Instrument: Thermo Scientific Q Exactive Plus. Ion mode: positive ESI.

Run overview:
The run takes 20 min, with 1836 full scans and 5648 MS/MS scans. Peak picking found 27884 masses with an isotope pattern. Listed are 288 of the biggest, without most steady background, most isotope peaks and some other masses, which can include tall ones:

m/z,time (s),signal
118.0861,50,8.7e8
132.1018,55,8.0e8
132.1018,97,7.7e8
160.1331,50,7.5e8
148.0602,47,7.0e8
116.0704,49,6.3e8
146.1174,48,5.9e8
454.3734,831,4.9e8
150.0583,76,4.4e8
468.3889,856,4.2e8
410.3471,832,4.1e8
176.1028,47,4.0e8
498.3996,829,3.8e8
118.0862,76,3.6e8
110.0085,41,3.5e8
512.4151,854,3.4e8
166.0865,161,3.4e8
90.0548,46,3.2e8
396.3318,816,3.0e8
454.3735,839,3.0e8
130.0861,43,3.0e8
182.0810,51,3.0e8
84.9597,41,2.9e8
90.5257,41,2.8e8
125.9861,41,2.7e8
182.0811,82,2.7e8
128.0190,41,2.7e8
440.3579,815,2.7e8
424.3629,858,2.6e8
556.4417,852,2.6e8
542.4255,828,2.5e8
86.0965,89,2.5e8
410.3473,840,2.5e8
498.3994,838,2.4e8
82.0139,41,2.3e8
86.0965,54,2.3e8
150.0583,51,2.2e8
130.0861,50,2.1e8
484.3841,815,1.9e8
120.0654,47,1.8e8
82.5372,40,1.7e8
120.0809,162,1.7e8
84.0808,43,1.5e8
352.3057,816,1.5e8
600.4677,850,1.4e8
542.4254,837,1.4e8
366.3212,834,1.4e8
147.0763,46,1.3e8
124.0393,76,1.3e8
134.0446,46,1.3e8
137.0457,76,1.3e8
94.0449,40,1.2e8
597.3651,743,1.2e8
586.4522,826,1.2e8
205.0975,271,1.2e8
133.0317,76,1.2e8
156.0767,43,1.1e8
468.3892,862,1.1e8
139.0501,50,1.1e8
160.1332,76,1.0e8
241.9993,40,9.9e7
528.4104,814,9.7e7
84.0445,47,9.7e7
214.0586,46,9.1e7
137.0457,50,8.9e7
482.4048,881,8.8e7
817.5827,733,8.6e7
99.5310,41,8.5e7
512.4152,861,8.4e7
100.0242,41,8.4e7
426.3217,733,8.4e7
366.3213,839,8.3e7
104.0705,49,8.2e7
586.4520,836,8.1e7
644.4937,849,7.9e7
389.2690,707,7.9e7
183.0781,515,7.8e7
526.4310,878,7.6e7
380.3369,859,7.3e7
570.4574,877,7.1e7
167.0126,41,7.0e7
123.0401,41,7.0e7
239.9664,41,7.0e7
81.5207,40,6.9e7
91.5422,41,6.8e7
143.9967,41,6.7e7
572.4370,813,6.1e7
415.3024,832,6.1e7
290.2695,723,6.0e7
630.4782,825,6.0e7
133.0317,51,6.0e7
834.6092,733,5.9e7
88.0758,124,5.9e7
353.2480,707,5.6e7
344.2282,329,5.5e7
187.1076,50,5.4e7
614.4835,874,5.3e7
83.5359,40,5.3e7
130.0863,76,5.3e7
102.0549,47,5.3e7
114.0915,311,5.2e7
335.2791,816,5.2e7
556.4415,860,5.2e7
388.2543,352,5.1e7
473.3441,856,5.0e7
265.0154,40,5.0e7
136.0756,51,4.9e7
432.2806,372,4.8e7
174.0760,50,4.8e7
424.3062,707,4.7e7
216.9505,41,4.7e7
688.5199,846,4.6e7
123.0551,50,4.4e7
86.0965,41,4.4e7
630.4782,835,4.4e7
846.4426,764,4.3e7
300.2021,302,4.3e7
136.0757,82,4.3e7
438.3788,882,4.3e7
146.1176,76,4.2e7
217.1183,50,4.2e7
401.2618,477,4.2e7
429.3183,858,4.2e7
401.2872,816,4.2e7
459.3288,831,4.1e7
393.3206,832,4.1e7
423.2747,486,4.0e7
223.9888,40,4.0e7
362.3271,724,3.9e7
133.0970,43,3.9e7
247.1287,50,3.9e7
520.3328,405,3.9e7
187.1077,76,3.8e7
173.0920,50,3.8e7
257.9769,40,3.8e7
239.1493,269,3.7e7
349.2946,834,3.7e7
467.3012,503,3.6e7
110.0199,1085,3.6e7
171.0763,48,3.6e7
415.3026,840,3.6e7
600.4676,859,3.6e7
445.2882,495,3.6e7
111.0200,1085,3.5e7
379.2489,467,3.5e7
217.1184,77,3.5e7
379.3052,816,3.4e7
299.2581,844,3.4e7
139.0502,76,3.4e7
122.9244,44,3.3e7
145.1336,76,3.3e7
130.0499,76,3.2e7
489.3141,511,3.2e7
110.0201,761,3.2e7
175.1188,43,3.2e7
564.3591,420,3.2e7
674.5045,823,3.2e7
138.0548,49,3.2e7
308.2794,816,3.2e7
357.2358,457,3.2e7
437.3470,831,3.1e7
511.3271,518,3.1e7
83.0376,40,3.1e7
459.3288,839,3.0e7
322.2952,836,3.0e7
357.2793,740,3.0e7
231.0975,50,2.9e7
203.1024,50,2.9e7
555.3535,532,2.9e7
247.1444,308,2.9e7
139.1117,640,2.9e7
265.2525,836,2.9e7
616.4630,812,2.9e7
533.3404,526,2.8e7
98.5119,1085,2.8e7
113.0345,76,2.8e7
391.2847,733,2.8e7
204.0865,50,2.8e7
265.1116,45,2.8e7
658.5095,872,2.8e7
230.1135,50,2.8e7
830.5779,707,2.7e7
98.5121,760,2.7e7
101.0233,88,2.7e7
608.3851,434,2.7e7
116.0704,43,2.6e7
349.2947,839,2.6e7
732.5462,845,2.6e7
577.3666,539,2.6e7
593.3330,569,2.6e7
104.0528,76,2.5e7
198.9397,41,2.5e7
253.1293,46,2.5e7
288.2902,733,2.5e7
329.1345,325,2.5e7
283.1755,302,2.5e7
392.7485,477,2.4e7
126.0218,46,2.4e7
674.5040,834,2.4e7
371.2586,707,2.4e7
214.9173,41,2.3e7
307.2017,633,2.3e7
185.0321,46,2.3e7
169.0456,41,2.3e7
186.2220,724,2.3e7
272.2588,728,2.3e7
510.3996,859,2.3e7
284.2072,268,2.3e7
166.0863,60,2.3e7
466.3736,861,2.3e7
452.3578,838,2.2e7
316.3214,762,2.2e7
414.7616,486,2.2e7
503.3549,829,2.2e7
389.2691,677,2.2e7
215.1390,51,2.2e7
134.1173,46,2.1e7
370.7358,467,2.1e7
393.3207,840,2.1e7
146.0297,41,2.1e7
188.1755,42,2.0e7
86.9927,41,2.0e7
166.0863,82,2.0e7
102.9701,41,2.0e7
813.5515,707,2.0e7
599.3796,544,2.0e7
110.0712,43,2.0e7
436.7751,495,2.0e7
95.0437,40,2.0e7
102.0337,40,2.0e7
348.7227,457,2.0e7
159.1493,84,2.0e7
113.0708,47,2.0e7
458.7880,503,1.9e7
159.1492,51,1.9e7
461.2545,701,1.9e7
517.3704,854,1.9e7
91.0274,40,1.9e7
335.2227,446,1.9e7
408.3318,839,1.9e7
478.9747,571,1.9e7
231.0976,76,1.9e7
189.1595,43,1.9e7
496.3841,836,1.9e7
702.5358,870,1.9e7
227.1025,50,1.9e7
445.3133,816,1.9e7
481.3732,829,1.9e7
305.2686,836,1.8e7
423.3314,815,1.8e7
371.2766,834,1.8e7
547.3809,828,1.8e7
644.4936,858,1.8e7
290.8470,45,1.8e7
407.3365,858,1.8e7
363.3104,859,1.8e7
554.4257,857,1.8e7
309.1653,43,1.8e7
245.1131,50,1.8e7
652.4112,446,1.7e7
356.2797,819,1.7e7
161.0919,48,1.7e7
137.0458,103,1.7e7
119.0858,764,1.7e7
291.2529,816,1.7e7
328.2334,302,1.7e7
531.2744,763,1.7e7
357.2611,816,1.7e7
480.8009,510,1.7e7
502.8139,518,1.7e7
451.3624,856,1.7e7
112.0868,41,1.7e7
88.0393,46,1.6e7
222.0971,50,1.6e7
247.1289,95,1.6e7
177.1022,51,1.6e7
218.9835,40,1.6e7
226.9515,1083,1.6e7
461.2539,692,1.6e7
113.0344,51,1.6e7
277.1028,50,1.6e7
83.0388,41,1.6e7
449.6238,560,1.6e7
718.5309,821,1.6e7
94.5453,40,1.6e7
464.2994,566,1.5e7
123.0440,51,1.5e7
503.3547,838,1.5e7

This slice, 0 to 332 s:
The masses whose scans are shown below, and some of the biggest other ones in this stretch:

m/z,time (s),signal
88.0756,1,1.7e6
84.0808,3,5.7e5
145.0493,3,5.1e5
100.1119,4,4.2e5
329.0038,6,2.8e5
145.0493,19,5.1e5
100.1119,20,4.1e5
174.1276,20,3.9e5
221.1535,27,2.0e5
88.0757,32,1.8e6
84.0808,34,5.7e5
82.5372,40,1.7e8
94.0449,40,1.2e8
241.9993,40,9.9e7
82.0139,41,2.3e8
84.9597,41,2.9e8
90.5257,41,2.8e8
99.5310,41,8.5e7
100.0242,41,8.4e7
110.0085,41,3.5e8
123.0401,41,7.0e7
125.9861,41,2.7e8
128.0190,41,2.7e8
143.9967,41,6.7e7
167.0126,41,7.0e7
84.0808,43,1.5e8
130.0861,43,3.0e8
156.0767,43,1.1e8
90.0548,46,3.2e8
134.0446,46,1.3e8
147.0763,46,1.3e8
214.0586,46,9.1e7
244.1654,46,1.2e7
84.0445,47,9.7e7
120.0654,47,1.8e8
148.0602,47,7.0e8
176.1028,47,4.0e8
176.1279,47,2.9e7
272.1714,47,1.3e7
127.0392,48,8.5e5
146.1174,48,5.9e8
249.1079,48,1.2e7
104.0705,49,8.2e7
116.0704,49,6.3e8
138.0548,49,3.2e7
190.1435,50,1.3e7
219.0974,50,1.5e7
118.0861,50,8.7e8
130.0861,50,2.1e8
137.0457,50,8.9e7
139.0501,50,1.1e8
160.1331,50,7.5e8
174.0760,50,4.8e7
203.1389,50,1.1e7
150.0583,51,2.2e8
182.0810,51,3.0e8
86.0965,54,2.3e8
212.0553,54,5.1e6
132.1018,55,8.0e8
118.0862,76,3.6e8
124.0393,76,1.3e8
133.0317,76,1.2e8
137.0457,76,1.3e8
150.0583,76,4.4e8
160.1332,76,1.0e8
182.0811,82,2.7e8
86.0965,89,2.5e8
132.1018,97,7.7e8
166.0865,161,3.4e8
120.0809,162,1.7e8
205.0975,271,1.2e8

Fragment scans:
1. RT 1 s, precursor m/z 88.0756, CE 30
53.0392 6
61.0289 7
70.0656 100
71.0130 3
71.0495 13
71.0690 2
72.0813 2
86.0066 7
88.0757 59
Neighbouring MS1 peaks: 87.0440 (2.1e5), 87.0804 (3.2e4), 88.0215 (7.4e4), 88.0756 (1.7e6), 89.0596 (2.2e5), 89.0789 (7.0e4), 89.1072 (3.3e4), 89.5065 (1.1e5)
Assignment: Ion C4H10NO+, likely [M+H]+ of C4H9NO; structure open.
Peaks: 88.0757 C4H10NO+ precursor | 71.0495 C4H7O+ (NH3 lost) | 70.0656 C4H8N+ (H2O lost) | 53.0392 C4H5+ (H2O + NH3 lost)

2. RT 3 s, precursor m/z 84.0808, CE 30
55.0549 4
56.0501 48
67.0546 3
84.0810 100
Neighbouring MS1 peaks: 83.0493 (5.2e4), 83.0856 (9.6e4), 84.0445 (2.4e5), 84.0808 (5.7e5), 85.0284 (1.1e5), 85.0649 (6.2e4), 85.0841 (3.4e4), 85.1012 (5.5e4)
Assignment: Composition C5H10N+; not identified further.
Possible structures (probability): 21% Prolinol, OCC1CCCN1 as [M+H-H2O]+ | 10% piperidin-3-ol, OC1CCCNC1 as [M+H-H2O]+ | 5% Tetrahydropyridine, C1=CNCCC1 as [M+H]+ | 64% other
Peaks: 84.0810 C5H10N+ precursor | 67.0546 C5H7+ (NH3 lost) | 56.0501 C3H6N+ (C2H4 lost) | 55.0549 C4H7+ (CH3N lost)

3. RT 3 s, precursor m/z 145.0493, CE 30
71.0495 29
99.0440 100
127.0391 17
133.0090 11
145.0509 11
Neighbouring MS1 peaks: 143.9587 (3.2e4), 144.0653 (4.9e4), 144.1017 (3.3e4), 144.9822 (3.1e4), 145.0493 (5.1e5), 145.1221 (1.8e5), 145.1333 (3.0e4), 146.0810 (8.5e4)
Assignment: Composition C6H9O4+; not identified further.
Peaks: 145.0509 C6H9O4+ precursor | 127.0391 C6H7O3+ (H2O lost) | 99.0440 C5H7O2+ (CH2O2 lost) | 71.0495 C4H7O+ (C2H2O3 lost)

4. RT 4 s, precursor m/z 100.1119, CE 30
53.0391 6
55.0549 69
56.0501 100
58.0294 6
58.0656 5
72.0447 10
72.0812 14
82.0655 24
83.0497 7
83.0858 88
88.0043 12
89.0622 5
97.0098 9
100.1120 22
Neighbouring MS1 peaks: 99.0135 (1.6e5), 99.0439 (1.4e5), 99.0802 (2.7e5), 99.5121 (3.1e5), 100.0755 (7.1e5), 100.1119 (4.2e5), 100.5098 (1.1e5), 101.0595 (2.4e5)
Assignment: Ion C6H14N+, likely [M+H]+ of C6H13N; structure open.
Possible structures for C6H13N [M+H]+ (probability): 44% Cyclohexylamine, NC1CCCCC1 | 56% other
Peaks: 100.1120 C6H14N+ precursor | 83.0858 C6H11+ (NH3 lost) | 72.0812 C4H10N+ (C2H4 lost) | 58.0656 C3H8N+ (C3H6 lost) | 56.0501 C3H6N+ (C3H8 lost) | 55.0549 C4H7+ (C2H7N lost) | 53.0391 C4H5+

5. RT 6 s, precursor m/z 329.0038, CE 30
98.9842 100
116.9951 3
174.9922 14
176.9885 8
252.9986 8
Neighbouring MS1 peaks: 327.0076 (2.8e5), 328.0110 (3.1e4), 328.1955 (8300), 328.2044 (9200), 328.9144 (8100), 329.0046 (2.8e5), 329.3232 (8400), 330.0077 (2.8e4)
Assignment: Ion C10H14KN2O4S2+, likely [M+K]+ of C10H14N2O4S2; structure open. Likely class: Benzene and substituted derivatives.
Peaks: 176.9885 C6H6KN2S+ | 98.9842 C2H4KO2+

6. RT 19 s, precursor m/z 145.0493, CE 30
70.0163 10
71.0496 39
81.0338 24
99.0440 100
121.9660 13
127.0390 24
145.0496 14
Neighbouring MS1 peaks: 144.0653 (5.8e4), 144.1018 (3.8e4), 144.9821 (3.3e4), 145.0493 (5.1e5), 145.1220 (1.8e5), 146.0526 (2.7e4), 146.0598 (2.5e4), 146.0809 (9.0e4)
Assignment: Composition C6H9O4+; not identified further.
Peaks: 145.0496 C6H9O4+ precursor | 127.0390 C6H7O3+ (H2O lost) | 99.0440 C5H7O2+ (CH2O2 lost) | 81.0338 C5H5O+ (CH2O2 + H2O lost) | 71.0496 C4H7O+ (C2H2O3 lost)

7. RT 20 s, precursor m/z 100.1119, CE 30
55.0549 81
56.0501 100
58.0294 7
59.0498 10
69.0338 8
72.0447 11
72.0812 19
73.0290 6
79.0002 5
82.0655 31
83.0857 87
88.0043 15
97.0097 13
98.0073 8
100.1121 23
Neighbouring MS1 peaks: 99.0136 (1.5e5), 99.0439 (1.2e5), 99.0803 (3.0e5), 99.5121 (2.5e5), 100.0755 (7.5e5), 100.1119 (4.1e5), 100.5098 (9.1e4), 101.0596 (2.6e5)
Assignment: Ion C6H14N+, likely [M+H]+ of C6H13N; structure open.
Possible structures for C6H13N [M+H]+ (probability): 44% Cyclohexylamine, NC1CCCCC1 | 56% other
Peaks: 100.1121 C6H14N+ precursor | 83.0857 C6H11+ (NH3 lost) | 72.0812 C4H10N+ (C2H4 lost) | 56.0501 C3H6N+ (C3H8 lost) | 55.0549 C4H7+ (C2H7N lost)

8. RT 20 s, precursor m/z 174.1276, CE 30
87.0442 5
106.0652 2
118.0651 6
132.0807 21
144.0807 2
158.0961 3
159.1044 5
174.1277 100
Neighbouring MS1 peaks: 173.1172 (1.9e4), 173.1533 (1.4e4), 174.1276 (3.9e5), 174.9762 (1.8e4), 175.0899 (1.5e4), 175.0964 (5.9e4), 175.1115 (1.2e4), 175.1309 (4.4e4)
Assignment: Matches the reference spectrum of 2,2,4-Trimethyl-1,2-dihydroquinoline. Formula C12H15N, ion [M+H]+, structure CC1=CC(C)(C)Nc2ccccc21. No standard was run, so an isomer is possible.
Peaks: 174.1277 C12H16N+ precursor | 159.1044 C11H13N+• | 158.0961 C11H12N+ (CH4 lost) | 144.0807 C10H10N+ (C2H6 lost) | 132.0807 C9H10N+ (C3H6 lost) | 118.0651 C8H8N+ (C4H8 lost)

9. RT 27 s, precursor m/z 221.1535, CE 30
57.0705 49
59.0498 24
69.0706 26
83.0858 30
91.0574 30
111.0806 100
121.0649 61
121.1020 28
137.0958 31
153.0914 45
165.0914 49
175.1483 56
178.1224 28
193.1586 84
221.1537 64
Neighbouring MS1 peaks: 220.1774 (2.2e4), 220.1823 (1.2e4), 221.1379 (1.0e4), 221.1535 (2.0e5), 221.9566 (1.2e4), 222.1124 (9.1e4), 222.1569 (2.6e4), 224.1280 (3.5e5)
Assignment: Composition C14H21O2+; not identified further.
Peaks: 221.1537 C14H21O2+ precursor | 193.1586 C13H21O+ (CO lost) | 175.1483 C13H19+ (CH2O2 lost) | 165.0914 C10H13O2+ (C4H8 lost) | 153.0914 C9H13O2+ (C5H8 lost) | 137.0958 C9H13O+ (C5H8O lost) | 121.1020 C9H13+ | 121.0649 C8H9O+ | 111.0806 C7H11O+ | 83.0858 C6H11+ | 69.0706 C5H9+ | 59.0498 C3H7O+ | 57.0705 C4H9+

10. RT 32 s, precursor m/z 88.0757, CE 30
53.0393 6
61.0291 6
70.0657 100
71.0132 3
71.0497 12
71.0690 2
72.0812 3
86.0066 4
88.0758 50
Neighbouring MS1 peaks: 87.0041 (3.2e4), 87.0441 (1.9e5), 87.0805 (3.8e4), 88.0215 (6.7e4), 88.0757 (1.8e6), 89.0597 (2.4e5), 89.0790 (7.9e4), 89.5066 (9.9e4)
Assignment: Ion C4H10NO+, likely [M+H]+ of C4H9NO; structure open.
Peaks: 88.0758 C4H10NO+ precursor | 71.0497 C4H7O+ (NH3 lost) | 70.0657 C4H8N+ (H2O lost) | 53.0393 C4H5+ (H2O + NH3 lost)

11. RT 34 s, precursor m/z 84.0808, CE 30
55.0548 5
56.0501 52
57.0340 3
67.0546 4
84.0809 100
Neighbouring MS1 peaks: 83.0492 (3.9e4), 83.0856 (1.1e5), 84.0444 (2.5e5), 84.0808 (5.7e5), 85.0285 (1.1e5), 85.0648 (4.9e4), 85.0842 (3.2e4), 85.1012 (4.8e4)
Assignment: Composition C5H10N+; not identified further.
Possible structures (probability): 21% Prolinol, OCC1CCCN1 as [M+H-H2O]+ | 10% piperidin-3-ol, OC1CCCNC1 as [M+H-H2O]+ | 5% Tetrahydropyridine, C1=CNCCC1 as [M+H]+ | 64% other
Peaks: 84.0809 C5H10N+ precursor | 67.0546 C5H7+ (NH3 lost) | 56.0501 C3H6N+ (C2H4 lost) | 55.0548 C4H7+ (CH3N lost)

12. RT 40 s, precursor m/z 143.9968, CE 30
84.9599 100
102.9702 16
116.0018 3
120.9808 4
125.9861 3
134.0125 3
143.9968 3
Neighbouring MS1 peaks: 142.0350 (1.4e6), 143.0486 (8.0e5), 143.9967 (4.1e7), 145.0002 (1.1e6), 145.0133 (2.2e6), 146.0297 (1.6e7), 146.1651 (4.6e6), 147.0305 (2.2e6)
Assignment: Probably not a sample metabolite as such: calcium adduct ion, CaC4H5N2Na+.

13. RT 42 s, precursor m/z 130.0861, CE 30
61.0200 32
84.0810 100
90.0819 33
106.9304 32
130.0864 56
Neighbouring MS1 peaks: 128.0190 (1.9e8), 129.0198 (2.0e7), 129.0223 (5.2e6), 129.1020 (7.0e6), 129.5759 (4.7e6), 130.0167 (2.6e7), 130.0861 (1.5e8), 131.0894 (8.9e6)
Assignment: Composition C6H12NO2+; not identified further. Possibly formed in the source.
Peaks: 130.0864 C6H12NO2+ precursor | 84.0810 C5H10N+ (CH2O2 lost)

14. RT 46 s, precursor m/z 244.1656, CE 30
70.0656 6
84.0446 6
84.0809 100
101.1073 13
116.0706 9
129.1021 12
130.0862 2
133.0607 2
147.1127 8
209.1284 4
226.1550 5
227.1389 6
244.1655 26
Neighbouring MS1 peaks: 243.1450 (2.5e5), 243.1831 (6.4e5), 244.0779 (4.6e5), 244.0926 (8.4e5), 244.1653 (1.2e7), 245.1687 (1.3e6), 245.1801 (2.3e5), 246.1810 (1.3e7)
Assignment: Level 3: C11H21N3O3 | [M+H]+ | Lysylproline or isomer | NCCCCC(N)C(=O)N1CCCC1C(=O)O. Belongs to Organic acids and derivatives / Carboxylic acids and derivatives.
Peaks: 244.1655 C11H22N3O3+ precursor | 227.1389 C11H19N2O3+ (NH3 lost) | 226.1550 C11H20N3O2+ (H2O lost) | 209.1284 C11H17N2O2+ (H2O + NH3 lost) | 147.1127 C6H15N2O2+ (C5H7NO lost) | 130.0862 C6H12NO2+ | 129.1021 C6H13N2O+ | 116.0706 C5H10NO2+ | 101.1073 C5H13N2+ | 84.0809 C5H10N+ | 84.0446 C4H6NO+ | 70.0656 C4H8N+

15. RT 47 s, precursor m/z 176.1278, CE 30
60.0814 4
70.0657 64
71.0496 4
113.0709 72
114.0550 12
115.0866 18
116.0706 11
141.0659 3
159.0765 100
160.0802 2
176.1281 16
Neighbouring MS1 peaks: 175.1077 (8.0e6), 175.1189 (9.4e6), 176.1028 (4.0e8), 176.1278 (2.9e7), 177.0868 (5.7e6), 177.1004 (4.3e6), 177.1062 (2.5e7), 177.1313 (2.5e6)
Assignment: Ion C8H18NO3+, likely [M+H]+ of C8H17NO3; structure open. Some main peaks are unassigned, so the spectrum may be mixed. The spectrum may be mixed.

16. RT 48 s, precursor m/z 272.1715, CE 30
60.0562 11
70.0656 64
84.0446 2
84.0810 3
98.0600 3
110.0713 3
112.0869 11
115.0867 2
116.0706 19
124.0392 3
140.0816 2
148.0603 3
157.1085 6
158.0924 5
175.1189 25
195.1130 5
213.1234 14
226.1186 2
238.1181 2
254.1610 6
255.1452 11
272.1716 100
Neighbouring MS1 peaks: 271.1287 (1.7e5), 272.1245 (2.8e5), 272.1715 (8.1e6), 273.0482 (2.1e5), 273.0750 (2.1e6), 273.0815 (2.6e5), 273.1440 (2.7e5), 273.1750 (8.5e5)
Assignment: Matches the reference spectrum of Prolylarginine. Formula C11H21N5O3, ion [M+H]+, structure C(=N)(N)NCCCC(NC(=O)C1CCCN1)C(=O)O. Isomers are not excluded. (Organic acids and derivatives > Carboxylic acids and derivatives).
Peaks: 272.1716 C11H22N5O3+ precursor | 255.1452 C11H19N4O3+ (NH3 lost) | 254.1610 C11H20N5O2+ (H2O lost) | 226.1186 C10H16N3O3+ (CH6N2 lost) | 213.1234 C10H17N2O3+ (CH5N3 lost) | 195.1130 C10H15N2O2+ (CH7N3O lost) | 175.1189 C6H15N4O2+ (C5H7NO lost) | 158.0924 C6H12N3O2+ | 157.1085 C6H13N4O+ | 140.0816 C6H10N3O+ | 116.0706 C5H10NO2+ | 115.0867 C5H11N2O+ | 112.0869 C5H10N3+ | 110.0713 C5H8N3+ | 98.0600 C5H8NO+ | 84.0810 C5H10N+ | 84.0446 C4H6NO+ | 70.0656 C4H8N+ pyrrolinium (proline/pyrrolidine immonium)

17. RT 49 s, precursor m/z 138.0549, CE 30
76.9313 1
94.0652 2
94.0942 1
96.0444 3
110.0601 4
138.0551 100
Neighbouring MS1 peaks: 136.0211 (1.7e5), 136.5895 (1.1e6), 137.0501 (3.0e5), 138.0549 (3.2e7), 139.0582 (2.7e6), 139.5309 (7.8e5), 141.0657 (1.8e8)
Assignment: Composition C7H8NO2+; not identified further. Possibly formed in the source.
Peaks: 138.0551 C7H8NO2+ precursor | 110.0601 C6H8NO+ (CO lost) | 96.0444 C5H6NO+ (C2H2O lost) | 94.0652 C6H8N+ (CO2 lost)

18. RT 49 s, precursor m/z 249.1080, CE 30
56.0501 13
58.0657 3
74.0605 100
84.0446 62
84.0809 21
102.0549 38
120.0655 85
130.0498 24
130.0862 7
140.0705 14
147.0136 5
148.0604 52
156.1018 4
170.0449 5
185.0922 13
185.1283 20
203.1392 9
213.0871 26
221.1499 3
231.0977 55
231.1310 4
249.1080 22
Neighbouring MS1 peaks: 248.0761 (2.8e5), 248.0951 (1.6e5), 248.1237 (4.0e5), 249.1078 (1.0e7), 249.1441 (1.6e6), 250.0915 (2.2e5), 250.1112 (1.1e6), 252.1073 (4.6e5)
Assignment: Level 3: C9H16N2O6 | [M+H]+ | Glu-Thr or isomer | CC(O)C(N=C(O)C(N)CCC(=O)O)C(=O)O. Belongs to Organic acids and derivatives > Carboxylic acids and derivatives.
Peaks: 249.1080 C9H17N2O6+ precursor | 231.0977 C9H15N2O5+ (H2O lost) | 213.0871 C9H13N2O4+ (2 H2O lost) | 185.0922 C8H13N2O3+ (CH2O2 + H2O lost) | 140.0705 C7H10NO2+ | 130.0498 C5H8NO3+ | 120.0655 C4H10NO3+ | 102.0549 C4H8NO2+ | 84.0446 C4H6NO+ | 74.0605 C3H8NO+ | 56.0501 C3H6N+

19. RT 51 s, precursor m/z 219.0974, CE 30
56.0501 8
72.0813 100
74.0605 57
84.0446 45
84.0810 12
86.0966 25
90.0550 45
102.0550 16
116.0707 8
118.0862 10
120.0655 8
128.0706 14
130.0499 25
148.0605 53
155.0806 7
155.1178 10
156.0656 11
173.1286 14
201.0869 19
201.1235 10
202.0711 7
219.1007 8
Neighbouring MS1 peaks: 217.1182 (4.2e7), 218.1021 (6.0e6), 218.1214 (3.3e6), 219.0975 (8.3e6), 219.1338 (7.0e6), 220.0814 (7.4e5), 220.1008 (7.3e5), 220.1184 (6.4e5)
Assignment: Ion C8H15N2O5+, likely [M+H]+ of C8H14N2O5; structure open.
Peaks: 202.0711 C8H12NO5+ (NH3 lost) | 201.0869 C8H13N2O4+ (H2O lost) | 156.0656 C7H10NO3+ (CH5NO2 lost) | 148.0605 C5H10NO4+ (C3H5NO lost) | 130.0499 C5H8NO3+ (C3H7NO2 lost) | 128.0706 C6H10NO2+ (C2H5NO3 lost) | 120.0655 C4H10NO3+ (C4H5NO2 lost) | 118.0862 C5H12NO2+ | 116.0707 C5H10NO2+ | 102.0550 C4H8NO2+ | 90.0550 C3H8NO2+ | 86.0966 C5H12N+ | 84.0810 C5H10N+ | 84.0446 C4H6NO+ | 74.0605 C3H8NO+ | 72.0813 C4H10N+ | 56.0501 C3H6N+

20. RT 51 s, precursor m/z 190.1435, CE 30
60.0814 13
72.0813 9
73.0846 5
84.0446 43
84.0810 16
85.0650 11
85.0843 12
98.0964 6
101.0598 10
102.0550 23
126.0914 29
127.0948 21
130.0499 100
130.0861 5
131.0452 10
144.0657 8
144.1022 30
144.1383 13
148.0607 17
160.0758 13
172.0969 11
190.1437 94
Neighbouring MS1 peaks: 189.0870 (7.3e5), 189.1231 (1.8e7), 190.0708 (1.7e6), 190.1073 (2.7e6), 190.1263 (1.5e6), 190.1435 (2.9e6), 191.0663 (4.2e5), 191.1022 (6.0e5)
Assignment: Ion C9H20NO3+, likely [M+H]+ of C9H19NO3; structure open. The spectrum may be mixed.
Peaks: 190.1437 C9H20NO3+ precursor | 144.1383 C8H18NO+ (CH2O2 lost) | 144.1022 C7H14NO2+ (C2H6O lost) | 130.0861 C6H12NO2+ (C3H8O lost) | 126.0914 C7H12NO+ | 102.0550 C4H8NO2+ (C5H12O lost) | 101.0598 C5H9O2+ (C4H11NO lost) | 98.0964 C6H12N+ (C3H8O3 lost) | 85.0650 C5H9O+ | 84.0810 C5H10N+ | 84.0446 C4H6NO+ | 72.0813 C4H10N+ | 60.0814 C3H10N+

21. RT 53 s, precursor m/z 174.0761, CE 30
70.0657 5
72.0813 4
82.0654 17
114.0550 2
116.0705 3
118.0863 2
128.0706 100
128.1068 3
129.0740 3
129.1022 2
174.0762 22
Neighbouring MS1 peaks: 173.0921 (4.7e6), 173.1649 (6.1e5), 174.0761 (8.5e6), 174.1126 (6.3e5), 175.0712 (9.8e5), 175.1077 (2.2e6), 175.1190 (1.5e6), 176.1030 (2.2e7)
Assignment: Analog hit: a known compound | CCC(NC(C)C(=O)O)C(=O)O | [M+H]+ | delta -2.0157 | -H2. Ion C7H12NO4+, neutral C7H11NO4. Reads as two fewer hydrogens (one more ring or double bond). Treat the relationship as a lead only.
Peaks: 174.0762 C7H12NO4+ precursor | 128.0706 C6H10NO2+ (CH2O2 lost) | 116.0705 C5H10NO2+ (C2H2O2 lost) | 114.0550 C5H8NO2+ (C2H4O2 lost) | 82.0654 C5H8N+ (C2H4O4 lost) | 70.0657 C4H8N+

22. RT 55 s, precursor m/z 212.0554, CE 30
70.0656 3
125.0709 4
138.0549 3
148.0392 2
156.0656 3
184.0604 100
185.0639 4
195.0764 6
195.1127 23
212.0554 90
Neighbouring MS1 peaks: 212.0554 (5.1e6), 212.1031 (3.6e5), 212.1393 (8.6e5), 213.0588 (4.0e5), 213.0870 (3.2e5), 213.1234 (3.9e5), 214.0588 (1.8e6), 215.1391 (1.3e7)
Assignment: Ion C9H10NO5+, likely [M+H]+ of C9H9NO5; structure open.
Possible structures for C9H9NO5 [M+H]+ (probability): 22% 4-(2-hydroxyethyl)pyridine-2,6-dicarboxylic acid, O=C(O)c1cc(CCO)cc(C(=O)O)n1 | 11% O=C(O)c1ccc(CC(O)C(=O)O)cn1 (in silico) | 67% other
Peaks: 212.0554 C9H10NO5+ precursor | 184.0604 C8H10NO4+ (CO lost)

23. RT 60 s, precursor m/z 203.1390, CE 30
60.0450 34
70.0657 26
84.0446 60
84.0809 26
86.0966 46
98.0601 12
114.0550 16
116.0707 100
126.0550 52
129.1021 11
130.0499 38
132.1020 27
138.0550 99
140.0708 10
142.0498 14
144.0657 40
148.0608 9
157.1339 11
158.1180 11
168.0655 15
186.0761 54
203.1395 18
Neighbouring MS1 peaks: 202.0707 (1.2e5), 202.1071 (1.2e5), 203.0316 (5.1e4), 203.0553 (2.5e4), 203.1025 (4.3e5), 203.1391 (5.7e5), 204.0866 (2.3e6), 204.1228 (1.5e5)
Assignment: Composition C9H19N2O3+; not identified further.
Peaks: 203.1395 C9H19N2O3+ precursor | 158.1180 C8H16NO2+ (CH3NO lost) | 157.1339 C8H17N2O+ (CH2O2 lost) | 144.0657 C6H10NO3+ (C3H9N lost) | 140.0708 C7H10NO2+ | 132.1020 C6H14NO2+ (C3H5NO lost) | 130.0499 C5H8NO3+ (C4H11N lost) | 129.1021 C6H13N2O+ (C3H6O2 lost) | 126.0550 C6H8NO2+ | 116.0707 C5H10NO2+ (C4H9NO lost) | 114.0550 C5H8NO2+ (C4H11NO lost) | 98.0601 C5H8NO+ | 86.0966 C5H12N+ | 84.0809 C5H10N+ | 84.0446 C4H6NO+ | 70.0657 C4H8N+ | 60.0450 C2H6NO+

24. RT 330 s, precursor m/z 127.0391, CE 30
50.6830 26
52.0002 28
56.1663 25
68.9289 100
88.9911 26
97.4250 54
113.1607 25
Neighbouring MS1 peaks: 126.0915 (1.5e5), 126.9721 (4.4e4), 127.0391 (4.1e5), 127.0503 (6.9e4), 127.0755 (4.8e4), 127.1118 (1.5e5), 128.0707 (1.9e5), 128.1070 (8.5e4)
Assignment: Best ion formula, uncertain: C6H7O3+. Some main peaks are unassigned, so the spectrum may be mixed.

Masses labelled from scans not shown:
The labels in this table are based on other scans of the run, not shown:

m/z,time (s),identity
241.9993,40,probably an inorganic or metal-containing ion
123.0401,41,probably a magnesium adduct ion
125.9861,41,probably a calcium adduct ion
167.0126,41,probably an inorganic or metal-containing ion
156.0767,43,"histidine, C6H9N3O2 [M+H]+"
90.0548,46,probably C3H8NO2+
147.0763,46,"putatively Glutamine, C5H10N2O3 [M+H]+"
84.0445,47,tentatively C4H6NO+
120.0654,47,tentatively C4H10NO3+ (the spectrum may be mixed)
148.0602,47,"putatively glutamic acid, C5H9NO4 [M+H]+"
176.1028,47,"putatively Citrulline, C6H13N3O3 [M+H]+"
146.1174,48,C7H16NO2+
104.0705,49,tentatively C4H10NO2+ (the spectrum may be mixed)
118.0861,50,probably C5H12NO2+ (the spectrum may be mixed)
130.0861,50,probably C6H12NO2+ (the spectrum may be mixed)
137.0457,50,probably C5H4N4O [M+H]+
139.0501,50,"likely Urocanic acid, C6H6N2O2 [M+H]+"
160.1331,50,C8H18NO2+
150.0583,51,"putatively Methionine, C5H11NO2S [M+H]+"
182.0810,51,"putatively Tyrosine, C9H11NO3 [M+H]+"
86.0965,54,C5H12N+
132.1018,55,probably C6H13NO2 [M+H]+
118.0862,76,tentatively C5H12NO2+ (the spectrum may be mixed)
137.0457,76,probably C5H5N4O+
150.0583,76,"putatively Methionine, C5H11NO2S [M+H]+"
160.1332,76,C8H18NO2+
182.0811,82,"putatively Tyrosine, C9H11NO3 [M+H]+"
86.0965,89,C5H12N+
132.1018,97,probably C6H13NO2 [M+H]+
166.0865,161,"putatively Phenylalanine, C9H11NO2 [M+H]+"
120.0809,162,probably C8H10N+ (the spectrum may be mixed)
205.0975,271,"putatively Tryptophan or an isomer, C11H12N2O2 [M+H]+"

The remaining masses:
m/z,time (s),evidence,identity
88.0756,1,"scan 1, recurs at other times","probably C4H9NO [M+H]+ (perhaps background, or a peak's tail)"
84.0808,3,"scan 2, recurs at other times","C5H10N+ (perhaps background, or a peak's tail)"
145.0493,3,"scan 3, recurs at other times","C6H9O4+ (perhaps background, or a peak's tail)"
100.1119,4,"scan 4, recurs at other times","probably C6H13N [M+H]+ (perhaps background, or a peak's tail)"
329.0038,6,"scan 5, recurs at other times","probably C10H14N2O4S2 [M+K]+ (perhaps background, or a peak's tail)"
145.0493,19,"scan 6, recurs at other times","C6H9O4+ (perhaps background, or a peak's tail)"
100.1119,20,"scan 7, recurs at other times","probably C6H13N [M+H]+ (perhaps background, or a peak's tail)"
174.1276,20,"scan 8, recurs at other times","putatively 2,2,4-Trimethyl-1,2-dihydroquinoline, C12H15N [M+H]+, usually a lab contaminant (perhaps background, or a peak's tail)"
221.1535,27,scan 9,C14H21O2+
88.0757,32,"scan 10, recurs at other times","probably C4H9NO [M+H]+ (perhaps background, or a peak's tail)"
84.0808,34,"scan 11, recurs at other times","C5H10N+ (perhaps background, or a peak's tail)"
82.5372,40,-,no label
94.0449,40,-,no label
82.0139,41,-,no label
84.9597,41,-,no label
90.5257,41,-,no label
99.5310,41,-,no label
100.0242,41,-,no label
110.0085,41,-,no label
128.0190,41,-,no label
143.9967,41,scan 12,probably a calcium adduct ion
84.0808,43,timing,probably an in-source fragment of the molecule that gives 130.0861 (C6H12NO2+)
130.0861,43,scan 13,C6H12NO2+
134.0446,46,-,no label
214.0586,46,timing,probably [M+K]+ of the molecule that gives 176.1028 (putatively Citrulline)
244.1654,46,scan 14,"tentatively Lysylproline or an isomer, C11H21N3O3 [M+H]+"
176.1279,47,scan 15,probably C8H17NO3 [M+H]+ (the spectrum may be mixed)
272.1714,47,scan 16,"putatively Prolylarginine, C11H21N5O3 [M+H]+"
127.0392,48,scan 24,tentatively C6H7O3+ (the spectrum may be mixed)
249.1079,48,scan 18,"tentatively Glu-Thr or an isomer, C9H16N2O6 [M+H]+"
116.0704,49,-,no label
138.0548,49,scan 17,C7H8NO2+
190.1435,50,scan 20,probably C9H19NO3 [M+H]+ (the spectrum may be mixed)
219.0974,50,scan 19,probably C8H14N2O5 [M+H]+
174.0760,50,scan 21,probably C7H11NO4 [M+H]+
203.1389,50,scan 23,C9H19N2O3+
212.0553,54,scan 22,probably C9H9NO5 [M+H]+
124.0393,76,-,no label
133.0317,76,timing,probably [M+H-NH3]+ of the molecule that gives 150.0583 (putatively Methionine)

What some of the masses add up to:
- At 47 s, 2 masses probably come from one molecule, putatively Citrulline (C6H13N3O3): 176.1028 [M+H]+ and 214.0586 [M+K]+.
- At 76 s, 2 masses probably come from one molecule, putatively Methionine (C5H11NO2S): 150.0583 [M+H]+ and 133.0317 [M+H-NH3]+.